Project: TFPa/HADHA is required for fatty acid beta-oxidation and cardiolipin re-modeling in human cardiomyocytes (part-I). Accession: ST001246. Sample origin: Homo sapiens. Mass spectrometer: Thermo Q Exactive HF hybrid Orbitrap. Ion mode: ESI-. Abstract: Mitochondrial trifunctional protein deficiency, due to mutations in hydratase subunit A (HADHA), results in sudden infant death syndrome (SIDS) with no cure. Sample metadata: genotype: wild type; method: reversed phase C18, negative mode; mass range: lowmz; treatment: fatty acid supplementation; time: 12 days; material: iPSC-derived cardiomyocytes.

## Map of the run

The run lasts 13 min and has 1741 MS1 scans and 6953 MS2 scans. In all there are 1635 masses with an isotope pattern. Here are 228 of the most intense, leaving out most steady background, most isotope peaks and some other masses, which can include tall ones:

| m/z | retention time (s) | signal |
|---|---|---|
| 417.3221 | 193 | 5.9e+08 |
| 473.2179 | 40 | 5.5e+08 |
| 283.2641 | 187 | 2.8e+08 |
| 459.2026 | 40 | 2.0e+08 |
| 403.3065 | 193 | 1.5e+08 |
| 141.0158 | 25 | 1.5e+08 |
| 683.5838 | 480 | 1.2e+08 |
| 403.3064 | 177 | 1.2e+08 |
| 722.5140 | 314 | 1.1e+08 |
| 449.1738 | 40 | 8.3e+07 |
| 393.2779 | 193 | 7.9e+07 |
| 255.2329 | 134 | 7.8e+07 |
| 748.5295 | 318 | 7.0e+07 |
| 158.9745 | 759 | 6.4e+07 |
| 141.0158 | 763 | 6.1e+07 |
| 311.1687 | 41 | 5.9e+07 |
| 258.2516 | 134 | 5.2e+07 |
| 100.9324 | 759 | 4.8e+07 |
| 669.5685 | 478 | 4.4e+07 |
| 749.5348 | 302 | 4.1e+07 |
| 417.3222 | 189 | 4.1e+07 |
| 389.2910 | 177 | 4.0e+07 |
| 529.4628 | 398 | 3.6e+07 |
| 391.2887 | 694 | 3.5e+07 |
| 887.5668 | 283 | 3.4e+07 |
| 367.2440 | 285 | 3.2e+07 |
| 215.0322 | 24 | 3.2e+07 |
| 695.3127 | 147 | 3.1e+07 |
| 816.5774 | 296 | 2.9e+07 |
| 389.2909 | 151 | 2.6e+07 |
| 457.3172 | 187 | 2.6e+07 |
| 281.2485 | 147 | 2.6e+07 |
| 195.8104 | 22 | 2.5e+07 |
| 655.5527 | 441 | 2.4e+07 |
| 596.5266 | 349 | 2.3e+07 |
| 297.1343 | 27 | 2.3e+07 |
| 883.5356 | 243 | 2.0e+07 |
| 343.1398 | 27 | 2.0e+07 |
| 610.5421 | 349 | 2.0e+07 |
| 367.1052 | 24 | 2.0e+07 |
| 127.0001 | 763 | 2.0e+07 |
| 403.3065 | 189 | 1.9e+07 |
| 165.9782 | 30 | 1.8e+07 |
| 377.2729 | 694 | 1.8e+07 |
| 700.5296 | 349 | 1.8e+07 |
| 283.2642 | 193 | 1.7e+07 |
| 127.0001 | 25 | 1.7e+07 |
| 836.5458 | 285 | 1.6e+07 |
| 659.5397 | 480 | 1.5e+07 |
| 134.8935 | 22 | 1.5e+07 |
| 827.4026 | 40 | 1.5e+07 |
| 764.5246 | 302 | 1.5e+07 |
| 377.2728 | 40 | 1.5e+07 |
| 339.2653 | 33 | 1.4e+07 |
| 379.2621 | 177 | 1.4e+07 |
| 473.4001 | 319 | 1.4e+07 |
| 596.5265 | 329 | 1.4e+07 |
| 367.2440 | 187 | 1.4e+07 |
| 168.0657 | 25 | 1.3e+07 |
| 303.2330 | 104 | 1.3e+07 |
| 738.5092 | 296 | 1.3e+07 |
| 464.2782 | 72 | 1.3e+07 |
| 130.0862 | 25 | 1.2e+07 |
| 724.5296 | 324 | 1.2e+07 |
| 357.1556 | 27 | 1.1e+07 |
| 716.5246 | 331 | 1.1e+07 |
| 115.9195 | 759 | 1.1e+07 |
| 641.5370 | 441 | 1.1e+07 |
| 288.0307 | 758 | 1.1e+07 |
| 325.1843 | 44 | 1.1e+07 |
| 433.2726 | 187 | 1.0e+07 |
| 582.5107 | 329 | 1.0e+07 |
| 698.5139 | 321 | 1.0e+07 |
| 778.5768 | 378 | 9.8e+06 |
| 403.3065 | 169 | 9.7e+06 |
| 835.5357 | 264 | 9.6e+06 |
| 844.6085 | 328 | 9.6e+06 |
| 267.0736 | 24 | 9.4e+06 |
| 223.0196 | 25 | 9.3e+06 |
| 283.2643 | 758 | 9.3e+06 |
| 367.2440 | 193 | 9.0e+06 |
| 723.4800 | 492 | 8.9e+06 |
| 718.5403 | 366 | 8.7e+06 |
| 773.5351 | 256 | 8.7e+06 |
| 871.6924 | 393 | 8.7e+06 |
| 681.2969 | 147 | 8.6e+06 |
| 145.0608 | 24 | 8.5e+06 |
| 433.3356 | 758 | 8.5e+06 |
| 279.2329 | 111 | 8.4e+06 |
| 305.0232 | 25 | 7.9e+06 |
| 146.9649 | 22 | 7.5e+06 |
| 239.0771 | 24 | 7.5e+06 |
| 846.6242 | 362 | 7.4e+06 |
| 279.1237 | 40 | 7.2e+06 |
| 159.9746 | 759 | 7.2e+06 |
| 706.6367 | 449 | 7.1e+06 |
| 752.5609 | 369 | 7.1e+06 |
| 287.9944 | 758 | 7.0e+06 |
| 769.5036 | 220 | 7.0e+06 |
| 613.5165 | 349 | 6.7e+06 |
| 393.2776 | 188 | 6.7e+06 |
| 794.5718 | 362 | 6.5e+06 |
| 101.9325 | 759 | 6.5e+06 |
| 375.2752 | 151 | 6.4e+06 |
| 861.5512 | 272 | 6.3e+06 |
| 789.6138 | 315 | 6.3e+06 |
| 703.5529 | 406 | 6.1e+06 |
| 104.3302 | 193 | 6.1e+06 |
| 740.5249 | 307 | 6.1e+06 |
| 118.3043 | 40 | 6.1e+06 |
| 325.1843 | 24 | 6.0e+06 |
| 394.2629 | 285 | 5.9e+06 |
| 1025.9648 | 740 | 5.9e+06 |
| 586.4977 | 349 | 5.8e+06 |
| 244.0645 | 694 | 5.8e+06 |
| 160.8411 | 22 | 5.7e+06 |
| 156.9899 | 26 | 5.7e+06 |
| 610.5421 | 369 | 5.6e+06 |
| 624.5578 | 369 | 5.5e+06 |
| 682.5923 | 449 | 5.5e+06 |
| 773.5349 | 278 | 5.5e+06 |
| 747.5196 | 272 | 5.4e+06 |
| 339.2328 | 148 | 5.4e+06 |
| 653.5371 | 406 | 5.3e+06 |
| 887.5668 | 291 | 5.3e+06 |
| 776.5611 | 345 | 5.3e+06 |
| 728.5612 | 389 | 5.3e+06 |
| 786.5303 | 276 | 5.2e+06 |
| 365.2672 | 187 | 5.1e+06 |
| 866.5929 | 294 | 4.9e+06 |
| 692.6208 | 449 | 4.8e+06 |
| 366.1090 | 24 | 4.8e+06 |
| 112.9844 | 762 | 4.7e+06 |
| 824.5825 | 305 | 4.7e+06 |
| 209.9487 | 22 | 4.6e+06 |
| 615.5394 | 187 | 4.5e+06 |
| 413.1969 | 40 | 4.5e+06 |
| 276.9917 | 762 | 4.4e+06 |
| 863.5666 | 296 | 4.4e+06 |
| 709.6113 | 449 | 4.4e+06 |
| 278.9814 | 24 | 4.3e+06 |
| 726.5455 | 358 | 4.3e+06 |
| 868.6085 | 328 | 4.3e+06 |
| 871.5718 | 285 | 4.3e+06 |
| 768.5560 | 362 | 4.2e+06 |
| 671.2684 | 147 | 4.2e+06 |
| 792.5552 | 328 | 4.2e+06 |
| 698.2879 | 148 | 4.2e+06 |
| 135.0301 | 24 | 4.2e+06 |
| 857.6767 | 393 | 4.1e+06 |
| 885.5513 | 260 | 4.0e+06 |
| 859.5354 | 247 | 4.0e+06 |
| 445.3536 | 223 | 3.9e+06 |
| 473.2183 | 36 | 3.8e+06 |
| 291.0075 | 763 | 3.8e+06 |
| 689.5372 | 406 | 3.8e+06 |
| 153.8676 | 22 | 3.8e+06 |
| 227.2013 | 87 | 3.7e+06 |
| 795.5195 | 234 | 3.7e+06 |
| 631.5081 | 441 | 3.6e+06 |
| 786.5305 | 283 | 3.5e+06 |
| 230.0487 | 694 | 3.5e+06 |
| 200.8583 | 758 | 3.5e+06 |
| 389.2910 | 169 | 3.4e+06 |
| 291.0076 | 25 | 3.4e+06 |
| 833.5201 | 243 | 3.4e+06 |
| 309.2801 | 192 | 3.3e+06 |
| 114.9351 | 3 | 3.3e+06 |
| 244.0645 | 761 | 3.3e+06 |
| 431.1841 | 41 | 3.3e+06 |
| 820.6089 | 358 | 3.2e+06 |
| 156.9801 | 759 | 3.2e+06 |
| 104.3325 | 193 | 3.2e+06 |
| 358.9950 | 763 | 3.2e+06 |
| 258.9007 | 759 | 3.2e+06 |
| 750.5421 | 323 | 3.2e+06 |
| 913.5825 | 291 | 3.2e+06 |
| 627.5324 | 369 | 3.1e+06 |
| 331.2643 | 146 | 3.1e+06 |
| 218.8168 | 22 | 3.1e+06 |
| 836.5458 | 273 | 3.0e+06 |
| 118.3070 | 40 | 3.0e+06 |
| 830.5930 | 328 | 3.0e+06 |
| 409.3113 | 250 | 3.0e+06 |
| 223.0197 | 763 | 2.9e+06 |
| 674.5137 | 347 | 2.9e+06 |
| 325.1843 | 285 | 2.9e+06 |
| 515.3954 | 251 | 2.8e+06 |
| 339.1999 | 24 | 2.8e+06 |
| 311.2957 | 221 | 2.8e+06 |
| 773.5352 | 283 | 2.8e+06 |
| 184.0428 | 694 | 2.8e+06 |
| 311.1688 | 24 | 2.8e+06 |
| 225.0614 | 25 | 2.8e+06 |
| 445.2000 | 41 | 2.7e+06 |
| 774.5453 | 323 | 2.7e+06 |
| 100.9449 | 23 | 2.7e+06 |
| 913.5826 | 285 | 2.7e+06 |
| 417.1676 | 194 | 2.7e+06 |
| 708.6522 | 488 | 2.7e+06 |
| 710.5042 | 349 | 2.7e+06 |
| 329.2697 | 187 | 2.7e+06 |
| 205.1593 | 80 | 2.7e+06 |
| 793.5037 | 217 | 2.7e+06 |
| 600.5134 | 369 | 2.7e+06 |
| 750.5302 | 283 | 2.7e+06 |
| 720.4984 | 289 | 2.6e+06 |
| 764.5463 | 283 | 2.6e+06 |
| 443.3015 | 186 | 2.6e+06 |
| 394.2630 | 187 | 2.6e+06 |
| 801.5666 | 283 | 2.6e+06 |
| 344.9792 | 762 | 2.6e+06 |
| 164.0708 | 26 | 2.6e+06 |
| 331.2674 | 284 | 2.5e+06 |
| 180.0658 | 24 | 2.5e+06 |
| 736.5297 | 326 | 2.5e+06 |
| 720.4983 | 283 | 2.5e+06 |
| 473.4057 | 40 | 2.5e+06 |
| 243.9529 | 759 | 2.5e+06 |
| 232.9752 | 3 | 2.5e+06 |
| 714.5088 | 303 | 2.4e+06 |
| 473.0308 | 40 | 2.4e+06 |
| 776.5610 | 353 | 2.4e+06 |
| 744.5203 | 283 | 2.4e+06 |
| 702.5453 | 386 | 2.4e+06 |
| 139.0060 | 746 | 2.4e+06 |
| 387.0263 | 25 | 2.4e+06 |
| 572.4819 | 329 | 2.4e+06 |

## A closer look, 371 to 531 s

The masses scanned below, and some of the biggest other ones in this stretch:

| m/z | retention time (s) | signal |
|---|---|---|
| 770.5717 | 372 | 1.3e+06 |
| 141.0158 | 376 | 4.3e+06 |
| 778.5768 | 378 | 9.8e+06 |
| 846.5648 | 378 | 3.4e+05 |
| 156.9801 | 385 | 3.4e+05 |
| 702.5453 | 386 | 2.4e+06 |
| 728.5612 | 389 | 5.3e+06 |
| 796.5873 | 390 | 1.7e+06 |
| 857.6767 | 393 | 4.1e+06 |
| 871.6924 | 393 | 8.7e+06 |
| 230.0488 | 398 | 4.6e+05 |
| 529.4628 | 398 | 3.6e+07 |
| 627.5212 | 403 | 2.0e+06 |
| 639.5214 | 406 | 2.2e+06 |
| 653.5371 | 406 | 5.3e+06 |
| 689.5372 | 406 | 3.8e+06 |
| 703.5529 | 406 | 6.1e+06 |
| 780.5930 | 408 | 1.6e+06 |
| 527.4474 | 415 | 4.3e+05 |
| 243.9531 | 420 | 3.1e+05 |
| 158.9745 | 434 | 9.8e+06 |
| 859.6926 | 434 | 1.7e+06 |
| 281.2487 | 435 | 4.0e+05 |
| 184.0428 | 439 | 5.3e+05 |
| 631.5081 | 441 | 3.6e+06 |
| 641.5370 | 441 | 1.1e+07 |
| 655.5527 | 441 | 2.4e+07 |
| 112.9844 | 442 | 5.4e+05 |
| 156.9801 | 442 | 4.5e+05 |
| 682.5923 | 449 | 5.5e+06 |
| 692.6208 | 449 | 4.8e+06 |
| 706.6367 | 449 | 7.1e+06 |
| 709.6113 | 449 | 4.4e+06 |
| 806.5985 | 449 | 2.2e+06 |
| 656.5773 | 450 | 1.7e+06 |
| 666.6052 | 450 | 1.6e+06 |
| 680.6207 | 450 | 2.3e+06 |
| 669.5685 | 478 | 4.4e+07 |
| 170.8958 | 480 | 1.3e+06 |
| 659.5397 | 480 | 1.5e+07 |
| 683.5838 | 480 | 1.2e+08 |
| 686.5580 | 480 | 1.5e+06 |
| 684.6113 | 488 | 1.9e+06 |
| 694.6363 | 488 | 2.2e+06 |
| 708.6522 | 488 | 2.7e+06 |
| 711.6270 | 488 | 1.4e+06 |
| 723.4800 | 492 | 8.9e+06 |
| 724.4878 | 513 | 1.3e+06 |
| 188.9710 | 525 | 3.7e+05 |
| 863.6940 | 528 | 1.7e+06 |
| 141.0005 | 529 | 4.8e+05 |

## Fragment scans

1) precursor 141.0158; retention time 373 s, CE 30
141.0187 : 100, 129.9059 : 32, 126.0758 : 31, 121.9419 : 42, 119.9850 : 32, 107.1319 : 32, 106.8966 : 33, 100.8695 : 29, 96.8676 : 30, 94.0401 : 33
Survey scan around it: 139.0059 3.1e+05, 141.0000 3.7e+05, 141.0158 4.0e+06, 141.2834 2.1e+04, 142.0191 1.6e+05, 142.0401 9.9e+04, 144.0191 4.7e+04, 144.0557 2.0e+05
Reads as inorganic or metal-containing ion.

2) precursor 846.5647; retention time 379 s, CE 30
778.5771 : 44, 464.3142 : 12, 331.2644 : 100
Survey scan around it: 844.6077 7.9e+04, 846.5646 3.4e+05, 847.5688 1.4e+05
A weak lead: PE O-40:5, C45H82NO7P, [M-H+HCOONa]-. This ion alone may not settle the call.
Annotated peaks: 331.2644: C22H35O2-; 778.5771: C45H81NO7P- loss of CHNaO2

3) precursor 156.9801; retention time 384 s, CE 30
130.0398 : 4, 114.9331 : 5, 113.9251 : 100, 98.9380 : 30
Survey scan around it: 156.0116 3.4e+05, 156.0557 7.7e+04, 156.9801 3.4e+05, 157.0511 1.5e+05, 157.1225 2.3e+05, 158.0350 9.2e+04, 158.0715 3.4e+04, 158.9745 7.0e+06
Reads as inorganic or metal-containing ion. The spectrum may be mixed.

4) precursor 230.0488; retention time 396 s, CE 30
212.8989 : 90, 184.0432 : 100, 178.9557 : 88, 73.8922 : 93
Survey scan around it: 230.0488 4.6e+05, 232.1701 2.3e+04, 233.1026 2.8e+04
Reads as inorganic or metal-containing ion.

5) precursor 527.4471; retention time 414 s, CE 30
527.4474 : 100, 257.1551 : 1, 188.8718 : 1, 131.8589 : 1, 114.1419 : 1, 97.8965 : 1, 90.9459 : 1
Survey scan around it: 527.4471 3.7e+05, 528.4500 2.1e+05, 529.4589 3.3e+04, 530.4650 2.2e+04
The ion is C35H59O3-. A better scan would help confirm this.

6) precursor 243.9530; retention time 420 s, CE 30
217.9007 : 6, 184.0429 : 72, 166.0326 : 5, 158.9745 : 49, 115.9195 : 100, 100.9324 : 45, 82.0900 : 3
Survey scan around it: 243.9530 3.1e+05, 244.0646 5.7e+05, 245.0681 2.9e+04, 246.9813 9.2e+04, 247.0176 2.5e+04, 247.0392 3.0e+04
Reads as inorganic or metal-containing ion. The spectrum may be mixed.

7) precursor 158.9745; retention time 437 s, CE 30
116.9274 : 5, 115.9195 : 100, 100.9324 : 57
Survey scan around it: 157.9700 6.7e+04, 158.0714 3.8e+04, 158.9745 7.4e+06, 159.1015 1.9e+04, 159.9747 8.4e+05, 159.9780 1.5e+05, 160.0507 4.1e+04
Reads as inorganic or metal-containing ion.

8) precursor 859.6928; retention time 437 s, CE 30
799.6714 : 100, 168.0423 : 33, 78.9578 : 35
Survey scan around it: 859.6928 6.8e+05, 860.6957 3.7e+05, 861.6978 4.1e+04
Likely formula C47H95N2O6P ([M+HCOO]-, ion C48H96N2O8P-).
Annotated peaks: 168.0423: C4H11NO4P-; 799.6714: C46H92N2O6P- loss of C2H4O2

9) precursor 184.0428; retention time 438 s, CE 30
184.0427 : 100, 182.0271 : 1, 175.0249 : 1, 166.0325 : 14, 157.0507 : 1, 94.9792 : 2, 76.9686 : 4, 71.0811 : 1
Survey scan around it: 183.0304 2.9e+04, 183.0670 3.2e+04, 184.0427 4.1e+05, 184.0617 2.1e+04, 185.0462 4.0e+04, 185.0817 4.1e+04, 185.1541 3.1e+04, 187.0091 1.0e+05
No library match. No formula scored well. Neutral losses: H2O to 166.0325.

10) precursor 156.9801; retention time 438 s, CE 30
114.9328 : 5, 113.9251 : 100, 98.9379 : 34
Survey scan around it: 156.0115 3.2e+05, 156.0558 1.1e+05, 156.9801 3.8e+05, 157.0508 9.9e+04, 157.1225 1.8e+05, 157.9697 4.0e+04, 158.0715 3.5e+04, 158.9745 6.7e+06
Reads as inorganic or metal-containing ion.

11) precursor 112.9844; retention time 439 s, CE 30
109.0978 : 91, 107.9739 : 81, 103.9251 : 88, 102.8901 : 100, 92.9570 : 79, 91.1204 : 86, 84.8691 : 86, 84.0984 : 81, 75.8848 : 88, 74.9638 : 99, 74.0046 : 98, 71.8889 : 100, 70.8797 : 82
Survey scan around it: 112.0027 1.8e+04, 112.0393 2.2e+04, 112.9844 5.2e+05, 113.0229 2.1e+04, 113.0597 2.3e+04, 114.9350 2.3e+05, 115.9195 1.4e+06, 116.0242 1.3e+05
Reads as inorganic or metal-containing ion.

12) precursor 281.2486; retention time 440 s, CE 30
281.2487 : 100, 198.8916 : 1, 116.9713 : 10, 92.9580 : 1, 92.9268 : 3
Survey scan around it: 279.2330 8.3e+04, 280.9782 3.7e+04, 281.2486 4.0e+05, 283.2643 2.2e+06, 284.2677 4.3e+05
Reads as inorganic or metal-containing ion. A better scan would help confirm this.

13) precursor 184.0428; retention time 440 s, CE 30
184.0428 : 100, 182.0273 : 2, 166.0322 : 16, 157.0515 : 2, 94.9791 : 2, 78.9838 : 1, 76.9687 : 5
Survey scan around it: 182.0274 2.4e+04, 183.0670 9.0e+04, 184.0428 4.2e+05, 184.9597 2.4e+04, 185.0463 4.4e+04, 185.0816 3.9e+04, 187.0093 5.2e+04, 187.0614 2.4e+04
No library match. No formula scored well. Neutral losses: H2O to 166.0322.

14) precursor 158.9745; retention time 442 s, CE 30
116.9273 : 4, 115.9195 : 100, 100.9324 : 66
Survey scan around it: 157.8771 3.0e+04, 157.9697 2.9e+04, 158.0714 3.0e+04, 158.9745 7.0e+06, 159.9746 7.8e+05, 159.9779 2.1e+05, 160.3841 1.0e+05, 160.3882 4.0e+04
Reads as inorganic or metal-containing ion.

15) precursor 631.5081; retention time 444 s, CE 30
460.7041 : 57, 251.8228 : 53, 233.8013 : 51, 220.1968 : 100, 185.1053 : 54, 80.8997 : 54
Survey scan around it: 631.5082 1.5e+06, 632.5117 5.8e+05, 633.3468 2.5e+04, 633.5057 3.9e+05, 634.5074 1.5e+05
Reads as inorganic or metal-containing ion.

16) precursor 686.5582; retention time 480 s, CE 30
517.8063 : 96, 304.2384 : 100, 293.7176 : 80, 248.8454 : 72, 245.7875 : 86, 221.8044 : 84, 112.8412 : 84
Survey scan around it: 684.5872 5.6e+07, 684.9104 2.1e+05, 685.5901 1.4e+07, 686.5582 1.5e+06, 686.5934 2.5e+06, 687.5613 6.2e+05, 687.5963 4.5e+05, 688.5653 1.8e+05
Reads as inorganic or metal-containing ion. The spectrum may be mixed.

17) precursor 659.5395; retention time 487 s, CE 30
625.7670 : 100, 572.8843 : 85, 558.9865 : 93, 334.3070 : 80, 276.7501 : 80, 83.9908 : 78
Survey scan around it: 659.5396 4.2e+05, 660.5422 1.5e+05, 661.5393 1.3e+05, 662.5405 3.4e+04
Reads as inorganic or metal-containing ion.

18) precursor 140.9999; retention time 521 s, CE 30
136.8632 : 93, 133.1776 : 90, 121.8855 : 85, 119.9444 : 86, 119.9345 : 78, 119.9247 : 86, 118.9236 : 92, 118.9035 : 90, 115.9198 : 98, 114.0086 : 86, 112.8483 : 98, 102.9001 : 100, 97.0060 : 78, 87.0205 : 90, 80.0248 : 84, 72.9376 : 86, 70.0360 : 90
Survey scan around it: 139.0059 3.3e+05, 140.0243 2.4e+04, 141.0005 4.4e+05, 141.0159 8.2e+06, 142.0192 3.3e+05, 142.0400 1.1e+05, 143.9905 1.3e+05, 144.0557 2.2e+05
Reads as inorganic or metal-containing ion. The spectrum may be mixed.

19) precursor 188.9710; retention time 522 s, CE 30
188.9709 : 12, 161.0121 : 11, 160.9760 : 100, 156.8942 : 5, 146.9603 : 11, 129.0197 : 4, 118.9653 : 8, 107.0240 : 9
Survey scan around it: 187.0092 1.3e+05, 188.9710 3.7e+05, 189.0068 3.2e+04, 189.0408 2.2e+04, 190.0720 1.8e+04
Reads as inorganic or metal-containing ion.

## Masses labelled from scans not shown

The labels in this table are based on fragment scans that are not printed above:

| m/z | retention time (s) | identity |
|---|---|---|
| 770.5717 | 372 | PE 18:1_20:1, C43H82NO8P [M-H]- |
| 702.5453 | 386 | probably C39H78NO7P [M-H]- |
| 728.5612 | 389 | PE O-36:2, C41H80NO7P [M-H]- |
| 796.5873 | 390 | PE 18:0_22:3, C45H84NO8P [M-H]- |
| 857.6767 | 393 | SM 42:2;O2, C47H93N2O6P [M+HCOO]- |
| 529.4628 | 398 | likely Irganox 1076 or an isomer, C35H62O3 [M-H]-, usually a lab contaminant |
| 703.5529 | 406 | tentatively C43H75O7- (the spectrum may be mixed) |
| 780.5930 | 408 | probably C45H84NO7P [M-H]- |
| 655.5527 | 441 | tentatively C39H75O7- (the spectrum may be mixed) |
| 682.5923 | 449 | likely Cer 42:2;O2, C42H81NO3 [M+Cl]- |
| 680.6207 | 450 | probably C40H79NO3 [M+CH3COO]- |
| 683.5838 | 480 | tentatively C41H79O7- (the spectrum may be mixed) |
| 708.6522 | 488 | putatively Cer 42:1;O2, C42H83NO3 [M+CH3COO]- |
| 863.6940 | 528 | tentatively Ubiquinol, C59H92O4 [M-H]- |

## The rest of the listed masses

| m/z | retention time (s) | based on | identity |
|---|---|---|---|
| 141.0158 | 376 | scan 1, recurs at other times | probably an inorganic or metal-containing ion (perhaps background, or a peak's tail) |
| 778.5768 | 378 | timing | probably [M-H]- of the molecule that gives 846.5648 (tentatively PE O-40:5) |
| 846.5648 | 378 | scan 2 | tentatively PE O-40:5, C45H82NO7P [M-H+HCOONa]- |
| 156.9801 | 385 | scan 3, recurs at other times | probably an inorganic or metal-containing ion (perhaps background, or a peak's tail) |
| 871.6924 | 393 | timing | probably [M+CH3COO]- of the molecule that gives 857.6767 (SM 42:2;O2) |
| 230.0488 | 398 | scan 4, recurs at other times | probably an inorganic or metal-containing ion (perhaps background, or a peak's tail) |
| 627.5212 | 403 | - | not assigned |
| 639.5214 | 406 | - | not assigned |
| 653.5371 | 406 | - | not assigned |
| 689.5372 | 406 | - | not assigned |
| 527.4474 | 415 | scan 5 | probably C35H59O3- |
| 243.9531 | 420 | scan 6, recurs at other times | probably an inorganic or metal-containing ion (perhaps background, or a peak's tail) |
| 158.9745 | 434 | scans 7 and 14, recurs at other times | probably an inorganic or metal-containing ion (perhaps background, or a peak's tail) |
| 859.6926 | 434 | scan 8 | probably C47H95N2O6P [M+HCOO]- |
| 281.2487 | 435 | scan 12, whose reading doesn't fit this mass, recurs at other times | not assigned (perhaps background, or a peak's tail) |
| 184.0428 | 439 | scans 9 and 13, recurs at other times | not assigned (perhaps background, or a peak's tail) |
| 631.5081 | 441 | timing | probably [M+Cl]- of the molecule that gives 655.5527 (tentatively C37H72O5) |
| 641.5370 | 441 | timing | probably [M+HCOO]- of the molecule that gives 655.5527 (tentatively C37H72O5) |
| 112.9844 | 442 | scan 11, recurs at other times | probably an inorganic or metal-containing ion (perhaps background, or a peak's tail) |
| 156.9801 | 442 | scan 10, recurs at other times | probably an inorganic or metal-containing ion (perhaps background, or a peak's tail) |
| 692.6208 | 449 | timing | probably [M+HCOO]- of the molecule that gives 682.5923 (likely Cer 42:2;O2) |
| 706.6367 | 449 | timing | probably [M+CH3COO]- of the molecule that gives 682.5923 (likely Cer 42:2;O2) |
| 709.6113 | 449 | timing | probably [M+NO3]- of the molecule that gives 682.5923 (likely Cer 42:2;O2) |
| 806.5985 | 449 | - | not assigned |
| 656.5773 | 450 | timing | probably [M+Cl]- of the molecule that gives 680.6207 (C40H79NO3) |
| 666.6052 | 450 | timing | probably [M+HCOO]- of the molecule that gives 680.6207 (C40H79NO3) |
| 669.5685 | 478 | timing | probably [M+HCOO]- of the molecule that gives 683.5838 (tentatively C39H76O5) |
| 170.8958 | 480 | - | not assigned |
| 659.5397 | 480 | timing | probably [M+Cl]- of the molecule that gives 683.5838 (tentatively C39H76O5) |
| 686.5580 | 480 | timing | probably [M+NO3]- of the molecule that gives 683.5838 (tentatively C39H76O5) |
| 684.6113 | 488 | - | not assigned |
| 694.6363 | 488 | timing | probably [M+HCOO]- of the molecule that gives 708.6522 (putatively Cer 42:1;O2) |
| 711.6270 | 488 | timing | probably [M+NO3]- of the molecule that gives 708.6522 (putatively Cer 42:1;O2) |
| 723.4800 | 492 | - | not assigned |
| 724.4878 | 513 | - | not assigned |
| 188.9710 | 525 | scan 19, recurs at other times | probably an inorganic or metal-containing ion (perhaps background, or a peak's tail) |
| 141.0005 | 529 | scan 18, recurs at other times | probably an inorganic or metal-containing ion (perhaps background, or a peak's tail) |

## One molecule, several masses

- At 378 s, 2 masses probably come from one molecule, tentatively PE O-40:5 (C45H82NO7P): 846.5648 [M-H+HCOONa]- and 778.5768 [M-H]-.
- At 393 s, 2 masses probably come from one molecule, SM 42:2;O2 (C47H93N2O6P): 857.6767 [M+HCOO]- and 871.6924 [M+CH3COO]-.
- At 441 s, 3 masses probably come from one molecule, C37H72O5: 655.5527 [M+CH3COO]-, 641.5370 [M+HCOO]- and 631.5081 [M+Cl]-.
- At 449 s, 4 masses probably come from one molecule, likely Cer 42:2;O2 (C42H81NO3): 682.5923 [M+Cl]-, 692.6208 [M+HCOO]-, 706.6367 [M+CH3COO]- and 709.6113 [M+NO3]-.
- At 450 s, 3 masses probably come from one molecule, C40H79NO3: 680.6207 [M+CH3COO]-, 666.6052 [M+HCOO]- and 656.5773 [M+Cl]-.
- At 480 s, 4 masses probably come from one molecule, C39H76O5: 683.5838 [M+CH3COO]-, 669.5685 [M+HCOO]-, 659.5397 [M+Cl]- and 686.5580 [M+NO3]-.
- At 488 s, 3 masses probably come from one molecule, putatively Cer 42:1;O2 (C42H83NO3): 708.6522 [M+CH3COO]-, 694.6363 [M+HCOO]- and 711.6270 [M+NO3]-.